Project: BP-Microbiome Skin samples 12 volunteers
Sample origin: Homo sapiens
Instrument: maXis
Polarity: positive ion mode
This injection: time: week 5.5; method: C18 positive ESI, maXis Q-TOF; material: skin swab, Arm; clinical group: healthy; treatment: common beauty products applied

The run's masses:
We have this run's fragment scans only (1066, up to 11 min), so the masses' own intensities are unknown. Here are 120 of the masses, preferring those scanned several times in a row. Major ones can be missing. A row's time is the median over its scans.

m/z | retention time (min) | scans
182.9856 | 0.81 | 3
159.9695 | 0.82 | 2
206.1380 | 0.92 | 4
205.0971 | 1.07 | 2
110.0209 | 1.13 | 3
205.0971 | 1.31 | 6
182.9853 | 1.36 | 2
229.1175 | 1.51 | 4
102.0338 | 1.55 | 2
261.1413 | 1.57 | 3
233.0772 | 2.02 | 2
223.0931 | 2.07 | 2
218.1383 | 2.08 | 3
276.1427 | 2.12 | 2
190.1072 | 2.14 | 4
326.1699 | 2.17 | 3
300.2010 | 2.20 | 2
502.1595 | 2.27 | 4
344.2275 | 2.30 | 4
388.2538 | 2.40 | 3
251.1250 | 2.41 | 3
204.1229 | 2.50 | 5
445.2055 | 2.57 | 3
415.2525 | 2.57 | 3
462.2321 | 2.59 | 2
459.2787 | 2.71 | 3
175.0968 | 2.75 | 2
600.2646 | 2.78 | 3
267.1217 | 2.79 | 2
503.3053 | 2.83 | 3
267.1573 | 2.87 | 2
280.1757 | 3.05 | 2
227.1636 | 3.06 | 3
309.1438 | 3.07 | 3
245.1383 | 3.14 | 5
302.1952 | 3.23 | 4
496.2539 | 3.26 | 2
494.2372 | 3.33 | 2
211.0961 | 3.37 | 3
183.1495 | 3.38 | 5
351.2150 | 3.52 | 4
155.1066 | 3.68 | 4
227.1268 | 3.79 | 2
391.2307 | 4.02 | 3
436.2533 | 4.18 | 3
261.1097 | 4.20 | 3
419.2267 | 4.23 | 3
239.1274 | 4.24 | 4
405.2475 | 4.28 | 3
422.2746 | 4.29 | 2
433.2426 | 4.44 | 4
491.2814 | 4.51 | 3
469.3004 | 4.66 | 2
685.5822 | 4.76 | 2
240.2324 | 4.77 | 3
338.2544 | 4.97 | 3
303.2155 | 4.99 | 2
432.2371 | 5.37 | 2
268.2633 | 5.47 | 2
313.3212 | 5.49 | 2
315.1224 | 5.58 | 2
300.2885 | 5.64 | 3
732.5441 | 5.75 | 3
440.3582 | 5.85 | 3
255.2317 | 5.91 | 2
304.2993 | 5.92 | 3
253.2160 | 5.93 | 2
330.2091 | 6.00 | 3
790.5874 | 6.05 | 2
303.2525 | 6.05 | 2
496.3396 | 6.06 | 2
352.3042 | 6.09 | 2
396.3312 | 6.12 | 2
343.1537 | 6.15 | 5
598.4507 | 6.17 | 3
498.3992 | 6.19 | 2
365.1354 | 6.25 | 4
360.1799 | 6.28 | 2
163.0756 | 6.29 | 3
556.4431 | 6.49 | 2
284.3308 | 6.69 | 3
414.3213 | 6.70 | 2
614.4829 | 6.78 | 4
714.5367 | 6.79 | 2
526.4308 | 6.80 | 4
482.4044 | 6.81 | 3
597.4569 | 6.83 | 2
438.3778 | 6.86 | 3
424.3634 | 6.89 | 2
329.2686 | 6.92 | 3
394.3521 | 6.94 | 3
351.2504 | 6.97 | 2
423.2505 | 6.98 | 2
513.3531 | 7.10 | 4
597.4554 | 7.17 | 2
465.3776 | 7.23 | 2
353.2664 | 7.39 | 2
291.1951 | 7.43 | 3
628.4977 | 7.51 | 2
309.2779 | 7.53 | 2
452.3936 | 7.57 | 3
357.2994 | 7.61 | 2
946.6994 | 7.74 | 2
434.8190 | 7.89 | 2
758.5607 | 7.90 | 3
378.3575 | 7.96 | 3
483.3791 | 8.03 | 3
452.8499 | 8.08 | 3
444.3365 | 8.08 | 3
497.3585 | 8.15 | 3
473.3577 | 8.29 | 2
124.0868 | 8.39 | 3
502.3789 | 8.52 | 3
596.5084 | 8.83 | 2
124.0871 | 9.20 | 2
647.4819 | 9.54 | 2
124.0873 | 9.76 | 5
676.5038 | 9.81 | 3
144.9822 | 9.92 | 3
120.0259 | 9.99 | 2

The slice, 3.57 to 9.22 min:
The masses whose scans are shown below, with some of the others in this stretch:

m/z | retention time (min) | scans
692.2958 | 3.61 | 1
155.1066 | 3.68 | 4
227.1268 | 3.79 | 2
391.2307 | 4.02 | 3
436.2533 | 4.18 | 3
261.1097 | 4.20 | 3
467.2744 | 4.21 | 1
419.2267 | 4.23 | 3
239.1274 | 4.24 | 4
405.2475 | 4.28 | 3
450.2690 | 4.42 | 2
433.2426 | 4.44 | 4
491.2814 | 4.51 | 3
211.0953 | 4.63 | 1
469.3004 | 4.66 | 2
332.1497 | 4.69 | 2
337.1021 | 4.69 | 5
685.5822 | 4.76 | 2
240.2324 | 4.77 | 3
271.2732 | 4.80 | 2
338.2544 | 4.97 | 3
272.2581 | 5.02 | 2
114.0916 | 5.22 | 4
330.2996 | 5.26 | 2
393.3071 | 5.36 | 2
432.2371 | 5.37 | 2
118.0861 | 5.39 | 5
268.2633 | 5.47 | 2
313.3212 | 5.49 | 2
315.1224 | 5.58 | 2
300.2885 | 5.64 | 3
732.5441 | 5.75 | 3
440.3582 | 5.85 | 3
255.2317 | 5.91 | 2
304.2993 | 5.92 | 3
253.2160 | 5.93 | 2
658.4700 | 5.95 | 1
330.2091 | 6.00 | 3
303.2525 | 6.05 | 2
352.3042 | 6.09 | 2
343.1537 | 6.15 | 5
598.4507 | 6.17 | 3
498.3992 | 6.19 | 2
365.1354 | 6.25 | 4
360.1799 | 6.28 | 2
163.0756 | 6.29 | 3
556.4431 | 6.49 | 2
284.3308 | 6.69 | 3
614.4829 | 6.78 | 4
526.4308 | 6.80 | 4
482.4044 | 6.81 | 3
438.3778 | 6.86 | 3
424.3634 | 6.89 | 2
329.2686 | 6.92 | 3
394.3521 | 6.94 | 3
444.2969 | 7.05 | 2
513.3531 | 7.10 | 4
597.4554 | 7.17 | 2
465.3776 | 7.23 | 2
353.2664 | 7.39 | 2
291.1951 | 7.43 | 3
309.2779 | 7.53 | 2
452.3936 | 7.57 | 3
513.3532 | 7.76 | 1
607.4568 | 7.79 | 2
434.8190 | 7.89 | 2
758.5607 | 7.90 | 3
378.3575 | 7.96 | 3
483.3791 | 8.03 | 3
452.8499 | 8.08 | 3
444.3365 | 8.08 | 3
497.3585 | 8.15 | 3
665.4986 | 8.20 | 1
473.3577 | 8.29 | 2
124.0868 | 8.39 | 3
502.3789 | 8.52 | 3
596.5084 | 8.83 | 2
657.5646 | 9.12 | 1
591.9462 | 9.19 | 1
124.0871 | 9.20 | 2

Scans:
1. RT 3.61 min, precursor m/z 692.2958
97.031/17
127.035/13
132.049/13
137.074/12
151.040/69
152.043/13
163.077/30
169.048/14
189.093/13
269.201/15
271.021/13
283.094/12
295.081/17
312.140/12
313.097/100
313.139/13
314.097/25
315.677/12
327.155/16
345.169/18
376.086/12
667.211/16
Tentative composition C34H46NO14+. A better scan would help confirm this.
Fragment ions:
  151.040: C8H7O3+
  169.048: C8H9O4+
  283.094: C17H15O4+
  295.081: C14H15O7+
  312.140: C22H18NO+
  345.169: C20H25O5+
  376.086: C14H18NO11+

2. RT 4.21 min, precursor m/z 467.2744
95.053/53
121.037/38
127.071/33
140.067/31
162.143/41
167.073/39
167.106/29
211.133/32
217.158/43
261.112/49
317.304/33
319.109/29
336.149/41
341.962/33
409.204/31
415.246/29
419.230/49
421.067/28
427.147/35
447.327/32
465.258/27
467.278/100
Unassigned.

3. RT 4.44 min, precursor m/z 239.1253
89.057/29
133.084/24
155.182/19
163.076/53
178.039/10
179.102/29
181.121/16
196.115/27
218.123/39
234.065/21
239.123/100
The ion is C11H20NaO4+. Another ion of the same compound would help confirm this.

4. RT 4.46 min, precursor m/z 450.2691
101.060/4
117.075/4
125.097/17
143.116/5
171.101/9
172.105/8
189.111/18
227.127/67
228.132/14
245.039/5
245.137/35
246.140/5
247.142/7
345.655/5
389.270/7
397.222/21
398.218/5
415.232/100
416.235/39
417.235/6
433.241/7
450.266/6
Tentative composition C21H40NO9+.
Fragment ions:
  101.060: C5H9O2+
  171.101: C9H15O3+
  189.111: C9H17O4+
  227.127: C12H19O4+
  245.137: C12H21O5+
  397.222: C21H33O7+ loss of 2 H2O + NH3
  398.218: C20H32NO7+
  415.232: C21H35O8+ loss of H2O + NH3
  433.241: C21H37O9+ loss of NH3
  450.266: C21H40NO9+ precursor

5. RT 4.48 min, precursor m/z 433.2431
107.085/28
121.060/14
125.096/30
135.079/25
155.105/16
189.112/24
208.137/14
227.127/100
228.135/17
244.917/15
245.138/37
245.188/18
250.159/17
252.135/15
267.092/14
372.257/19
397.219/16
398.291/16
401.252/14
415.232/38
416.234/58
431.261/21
Tentative composition C21H37O9+.

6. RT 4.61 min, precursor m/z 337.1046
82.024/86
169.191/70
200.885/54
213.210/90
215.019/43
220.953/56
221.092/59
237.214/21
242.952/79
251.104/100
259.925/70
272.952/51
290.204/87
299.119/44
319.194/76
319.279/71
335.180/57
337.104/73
Tentative composition C18H18NaO5+. Another ion of the same compound would help confirm this. Much of the strong signal is not assigned to this ion.

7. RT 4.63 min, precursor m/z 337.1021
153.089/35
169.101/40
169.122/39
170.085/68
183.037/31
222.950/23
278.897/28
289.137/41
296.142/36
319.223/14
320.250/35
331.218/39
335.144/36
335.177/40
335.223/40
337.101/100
Tentative composition C18H18NaO5+. Another ion of the same compound would help confirm this. Much of the strong signal is not assigned to this ion.

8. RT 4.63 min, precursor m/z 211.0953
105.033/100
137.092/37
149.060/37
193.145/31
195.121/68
Tentative composition C11H15O4+. This spectrum alone may not be enough to confirm it.
Fragment ions:
  105.033: C7H5O+
  149.060: C9H9O2+ loss of C2H6O2
Chance of each structure for C11H14O4 [M+H]+:
  42% 2-(2-Hydroxyethoxy)ethyl benzoate, O=C(OCCOCCO)c1ccccc1
  58% not listed

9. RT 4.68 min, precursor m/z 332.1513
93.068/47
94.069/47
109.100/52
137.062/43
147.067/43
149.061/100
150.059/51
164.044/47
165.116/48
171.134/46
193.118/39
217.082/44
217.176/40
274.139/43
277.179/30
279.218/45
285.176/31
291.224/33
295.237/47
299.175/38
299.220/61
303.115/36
Tentative composition C18H22NO5+. A better scan would help confirm this. Much of the strong signal is not assigned to this ion.

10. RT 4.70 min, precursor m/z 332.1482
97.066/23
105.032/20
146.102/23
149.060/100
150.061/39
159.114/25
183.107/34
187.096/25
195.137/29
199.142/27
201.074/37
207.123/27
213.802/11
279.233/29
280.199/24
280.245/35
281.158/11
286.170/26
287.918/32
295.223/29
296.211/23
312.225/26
Tentative composition C18H22NO5+. A better scan would help confirm this. Much of the strong signal is not assigned to this ion.

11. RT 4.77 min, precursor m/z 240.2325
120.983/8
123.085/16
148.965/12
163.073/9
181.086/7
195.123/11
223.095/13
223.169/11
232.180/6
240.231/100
Tentative composition C15H30NO+. May be an in-source fragment.

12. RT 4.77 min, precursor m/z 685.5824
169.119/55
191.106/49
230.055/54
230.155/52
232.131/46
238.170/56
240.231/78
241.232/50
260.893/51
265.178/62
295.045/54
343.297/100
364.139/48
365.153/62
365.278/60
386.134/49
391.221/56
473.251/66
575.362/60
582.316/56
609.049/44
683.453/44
The ion is C38H77N4O6+. A better scan would help confirm this.

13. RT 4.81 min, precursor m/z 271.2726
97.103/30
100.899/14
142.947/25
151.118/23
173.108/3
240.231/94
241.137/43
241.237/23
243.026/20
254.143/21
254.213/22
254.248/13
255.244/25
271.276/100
Tentative composition C16H35N2O+. A better scan would help confirm this.

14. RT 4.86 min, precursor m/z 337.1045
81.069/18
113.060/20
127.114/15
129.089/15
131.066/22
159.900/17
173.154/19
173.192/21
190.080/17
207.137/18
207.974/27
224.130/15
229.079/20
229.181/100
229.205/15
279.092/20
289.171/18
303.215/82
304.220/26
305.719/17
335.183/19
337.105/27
Tentative composition C18H18NaO5+. Another ion of the same compound would help confirm this. Much of the strong signal is not assigned to this ion.

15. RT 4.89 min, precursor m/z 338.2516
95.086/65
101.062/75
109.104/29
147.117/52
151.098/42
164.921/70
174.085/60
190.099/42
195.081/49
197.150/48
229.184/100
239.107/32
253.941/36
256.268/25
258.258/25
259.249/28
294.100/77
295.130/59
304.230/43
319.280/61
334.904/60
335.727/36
Tentative composition C16H36NO6+. A better scan would help confirm this. Much of the strong signal is not assigned to this ion.

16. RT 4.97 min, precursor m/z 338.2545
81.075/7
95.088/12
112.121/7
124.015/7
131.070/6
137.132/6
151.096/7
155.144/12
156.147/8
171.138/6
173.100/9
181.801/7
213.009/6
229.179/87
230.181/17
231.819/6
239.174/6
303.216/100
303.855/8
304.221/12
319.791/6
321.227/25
Tentative composition C16H36NO6+.
Fragment ions:
  131.070: C6H11O3+
  137.132: C10H17+
  151.096: C6H15O4+
  155.144: C10H19O+
  171.138: C10H19O2+
  229.179: C13H25O3+
  303.216: C16H31O5+ loss of H2O + NH3
  321.227: C16H33O6+ loss of NH3
Chance of each structure for C16H32O6 [M+NH4]+:
  9% [3-(2,3-dihydroxypropoxy)-2-hydroxypropyl] decanoate, CCCCCCCCCC(=O)OCC(O)COCC(O)CO
  4% 2,3,4,5-tetrahydroxypentyl undecanoate, CCCCCCCCCCC(=O)OCC(O)C(O)C(O)CO (in silico)
  87% not listed

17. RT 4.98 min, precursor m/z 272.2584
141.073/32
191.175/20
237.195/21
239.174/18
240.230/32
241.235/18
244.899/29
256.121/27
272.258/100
Tentative composition C16H34NO2+.

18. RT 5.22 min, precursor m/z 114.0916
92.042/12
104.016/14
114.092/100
The ion is C6H12NO+. A better scan would help confirm this.

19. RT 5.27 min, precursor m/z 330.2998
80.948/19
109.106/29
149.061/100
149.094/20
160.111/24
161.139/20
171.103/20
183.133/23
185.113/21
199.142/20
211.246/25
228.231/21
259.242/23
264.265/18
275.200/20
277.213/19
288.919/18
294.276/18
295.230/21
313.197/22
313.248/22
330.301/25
Tentative composition C19H40NO3+. Much of the strong signal is not assigned to this ion.

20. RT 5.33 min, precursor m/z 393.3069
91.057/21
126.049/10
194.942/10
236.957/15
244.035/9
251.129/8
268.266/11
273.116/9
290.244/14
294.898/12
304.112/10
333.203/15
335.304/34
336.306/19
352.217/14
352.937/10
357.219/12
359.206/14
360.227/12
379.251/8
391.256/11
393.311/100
Tentative composition C21H42N2NaO3+. Another ion of the same compound would help confirm this.

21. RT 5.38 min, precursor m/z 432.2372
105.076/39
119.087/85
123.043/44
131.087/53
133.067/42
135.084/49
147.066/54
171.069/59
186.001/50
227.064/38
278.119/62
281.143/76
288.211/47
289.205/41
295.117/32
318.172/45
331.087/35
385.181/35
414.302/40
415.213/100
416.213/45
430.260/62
The ion is C24H34NO6+. A better scan would help confirm this.

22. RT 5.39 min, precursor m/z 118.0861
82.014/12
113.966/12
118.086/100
The ion is C5H12NO2+. A better scan would help confirm this.

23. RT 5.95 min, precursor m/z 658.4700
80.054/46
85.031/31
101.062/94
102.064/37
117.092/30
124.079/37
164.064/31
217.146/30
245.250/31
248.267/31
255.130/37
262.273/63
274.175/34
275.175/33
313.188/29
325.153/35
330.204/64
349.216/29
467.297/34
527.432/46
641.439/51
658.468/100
Losses from the precursor: NH3 to 641.439. Small ions: 117.092 C6H13O2+.

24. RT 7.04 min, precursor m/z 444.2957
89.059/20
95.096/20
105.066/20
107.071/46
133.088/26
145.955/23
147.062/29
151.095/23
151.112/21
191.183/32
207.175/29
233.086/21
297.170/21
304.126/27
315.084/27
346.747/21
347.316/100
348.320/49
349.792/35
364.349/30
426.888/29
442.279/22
The ion is C20H46NO7S+. A better scan would help confirm this.

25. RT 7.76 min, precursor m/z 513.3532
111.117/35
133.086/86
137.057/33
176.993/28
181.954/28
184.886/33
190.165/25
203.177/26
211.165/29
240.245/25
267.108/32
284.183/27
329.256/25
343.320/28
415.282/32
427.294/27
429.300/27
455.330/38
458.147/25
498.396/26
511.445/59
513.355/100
Small ions: 111.117 C8H15+.

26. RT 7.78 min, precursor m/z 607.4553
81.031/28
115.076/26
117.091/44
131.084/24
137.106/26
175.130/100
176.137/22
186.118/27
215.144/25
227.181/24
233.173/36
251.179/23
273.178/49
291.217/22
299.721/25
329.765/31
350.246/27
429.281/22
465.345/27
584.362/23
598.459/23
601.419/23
No confident match or formula.

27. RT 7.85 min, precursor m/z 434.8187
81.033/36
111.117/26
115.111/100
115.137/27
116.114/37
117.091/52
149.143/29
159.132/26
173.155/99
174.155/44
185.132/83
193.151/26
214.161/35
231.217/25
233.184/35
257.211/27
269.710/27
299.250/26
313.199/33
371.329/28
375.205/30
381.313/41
Small ions: 173.155 C10H21O2+, 111.117 C8H15+.

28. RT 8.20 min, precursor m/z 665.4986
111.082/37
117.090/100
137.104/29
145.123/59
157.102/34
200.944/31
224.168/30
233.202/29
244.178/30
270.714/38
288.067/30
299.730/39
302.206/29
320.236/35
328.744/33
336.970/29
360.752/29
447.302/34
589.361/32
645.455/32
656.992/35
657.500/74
Small ions: 157.102 C12H13+, 111.082 C7H11O+.

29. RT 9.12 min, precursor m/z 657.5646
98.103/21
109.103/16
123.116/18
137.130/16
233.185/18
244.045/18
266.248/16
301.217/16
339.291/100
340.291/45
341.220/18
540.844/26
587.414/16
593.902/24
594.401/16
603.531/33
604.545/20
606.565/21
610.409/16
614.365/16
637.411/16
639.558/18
Tentative composition C39H77O7+. Much of the strong signal is not assigned to this ion.

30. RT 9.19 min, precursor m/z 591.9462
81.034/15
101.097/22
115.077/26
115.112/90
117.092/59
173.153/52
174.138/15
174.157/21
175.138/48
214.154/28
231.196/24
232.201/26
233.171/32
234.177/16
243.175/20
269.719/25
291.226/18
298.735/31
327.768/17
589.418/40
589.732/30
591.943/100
Small ions: 117.092 C6H13O2+, 115.077 C6H11O2+, 101.097 C6H13O+.

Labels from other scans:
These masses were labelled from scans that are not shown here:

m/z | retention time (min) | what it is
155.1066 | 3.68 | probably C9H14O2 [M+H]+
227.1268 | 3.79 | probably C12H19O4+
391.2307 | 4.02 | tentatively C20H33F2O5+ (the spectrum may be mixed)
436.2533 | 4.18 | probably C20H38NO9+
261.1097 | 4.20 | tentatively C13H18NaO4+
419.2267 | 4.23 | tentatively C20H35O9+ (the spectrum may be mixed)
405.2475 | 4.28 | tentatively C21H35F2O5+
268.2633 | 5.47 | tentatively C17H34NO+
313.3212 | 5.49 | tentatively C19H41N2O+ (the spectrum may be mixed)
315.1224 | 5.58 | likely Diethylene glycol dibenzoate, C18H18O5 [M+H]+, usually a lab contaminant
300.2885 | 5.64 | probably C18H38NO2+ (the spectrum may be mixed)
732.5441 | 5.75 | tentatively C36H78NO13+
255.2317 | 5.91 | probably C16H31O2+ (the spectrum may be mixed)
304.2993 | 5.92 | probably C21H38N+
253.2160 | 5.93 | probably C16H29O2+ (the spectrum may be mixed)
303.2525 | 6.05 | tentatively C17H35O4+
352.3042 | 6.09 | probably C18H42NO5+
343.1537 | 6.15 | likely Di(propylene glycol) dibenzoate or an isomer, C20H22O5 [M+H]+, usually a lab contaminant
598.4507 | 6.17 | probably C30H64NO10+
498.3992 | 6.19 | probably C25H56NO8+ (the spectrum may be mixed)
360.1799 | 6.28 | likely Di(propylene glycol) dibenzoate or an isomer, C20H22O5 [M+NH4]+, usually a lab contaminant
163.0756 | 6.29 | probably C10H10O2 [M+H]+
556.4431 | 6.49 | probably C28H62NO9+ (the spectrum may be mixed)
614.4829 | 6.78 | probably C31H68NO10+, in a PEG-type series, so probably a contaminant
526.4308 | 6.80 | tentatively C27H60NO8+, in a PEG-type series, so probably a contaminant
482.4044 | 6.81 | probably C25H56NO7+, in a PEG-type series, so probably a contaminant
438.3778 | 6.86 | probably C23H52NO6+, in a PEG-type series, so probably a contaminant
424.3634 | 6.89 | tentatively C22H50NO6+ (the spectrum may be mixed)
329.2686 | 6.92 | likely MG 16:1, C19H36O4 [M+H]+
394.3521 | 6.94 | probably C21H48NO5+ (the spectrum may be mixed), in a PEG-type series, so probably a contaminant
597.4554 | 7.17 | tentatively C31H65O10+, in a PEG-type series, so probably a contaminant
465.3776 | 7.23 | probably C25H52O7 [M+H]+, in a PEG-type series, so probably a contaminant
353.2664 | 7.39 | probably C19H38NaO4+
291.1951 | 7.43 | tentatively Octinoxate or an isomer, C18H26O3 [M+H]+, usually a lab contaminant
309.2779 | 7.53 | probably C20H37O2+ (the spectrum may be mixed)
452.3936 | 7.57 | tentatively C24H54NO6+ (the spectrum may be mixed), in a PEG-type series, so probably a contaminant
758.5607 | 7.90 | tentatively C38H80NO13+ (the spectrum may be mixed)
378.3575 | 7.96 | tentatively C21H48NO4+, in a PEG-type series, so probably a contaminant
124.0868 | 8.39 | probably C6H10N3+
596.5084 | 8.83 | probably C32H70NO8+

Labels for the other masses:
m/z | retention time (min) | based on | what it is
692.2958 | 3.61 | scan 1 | tentatively C34H46NO14+
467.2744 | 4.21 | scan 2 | unlabelled
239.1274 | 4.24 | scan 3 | probably C11H20NaO4+
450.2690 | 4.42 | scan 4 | tentatively C21H40NO9+
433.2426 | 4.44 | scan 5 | tentatively C21H37O9+
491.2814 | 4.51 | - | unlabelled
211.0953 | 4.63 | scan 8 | tentatively C11H15O4+
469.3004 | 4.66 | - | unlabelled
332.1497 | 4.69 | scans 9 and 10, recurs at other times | tentatively C18H22NO5+ (the spectrum may be mixed) (perhaps background, or a peak's tail)
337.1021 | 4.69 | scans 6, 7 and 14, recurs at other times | tentatively C18H18NaO5+ (the spectrum may be mixed) (perhaps background, or a peak's tail)
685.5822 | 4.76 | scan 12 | probably C38H77N4O6+
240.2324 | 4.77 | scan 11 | tentatively C15H30NO+
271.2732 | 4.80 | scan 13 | tentatively C16H35N2O+
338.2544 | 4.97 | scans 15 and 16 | tentatively C16H36NO6+ (the spectrum may be mixed)
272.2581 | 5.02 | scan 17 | tentatively C16H34NO2+
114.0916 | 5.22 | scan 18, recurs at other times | probably C6H12NO+ (perhaps background, or a peak's tail)
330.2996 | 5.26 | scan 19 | tentatively C19H40NO3+ (the spectrum may be mixed)
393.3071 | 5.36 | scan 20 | tentatively C21H42N2NaO3+
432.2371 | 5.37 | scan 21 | probably C24H34NO6+
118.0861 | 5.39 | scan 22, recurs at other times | probably C5H12NO2+ (perhaps background, or a peak's tail)
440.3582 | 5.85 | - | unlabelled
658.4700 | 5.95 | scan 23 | unlabelled
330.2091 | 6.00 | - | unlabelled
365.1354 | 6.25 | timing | probably [M+Na]+ of the molecule that gives 360.1799 (likely Di(propylene glycol) dibenzoate or an isomer), usually a lab contaminant
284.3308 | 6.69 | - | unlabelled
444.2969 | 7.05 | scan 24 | probably C20H46NO7S+
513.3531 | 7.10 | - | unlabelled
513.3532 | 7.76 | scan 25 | unlabelled
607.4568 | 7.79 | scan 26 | unlabelled
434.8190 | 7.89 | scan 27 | unlabelled
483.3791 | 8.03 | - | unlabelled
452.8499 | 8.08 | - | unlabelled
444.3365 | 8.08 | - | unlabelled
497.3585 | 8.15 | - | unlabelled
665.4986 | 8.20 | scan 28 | unlabelled
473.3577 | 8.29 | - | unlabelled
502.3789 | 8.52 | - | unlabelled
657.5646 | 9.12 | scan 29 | tentatively C39H77O7+ (the spectrum may be mixed)
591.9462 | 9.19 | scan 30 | unlabelled
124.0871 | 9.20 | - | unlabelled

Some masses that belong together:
- At 6.28 min, 2 masses probably come from one molecule, likely Di(propylene glycol) dibenzoate or an isomer (C20H22O5), usually a lab contaminant: 360.1799 [M+NH4]+ and 365.1354 [M+Na]+.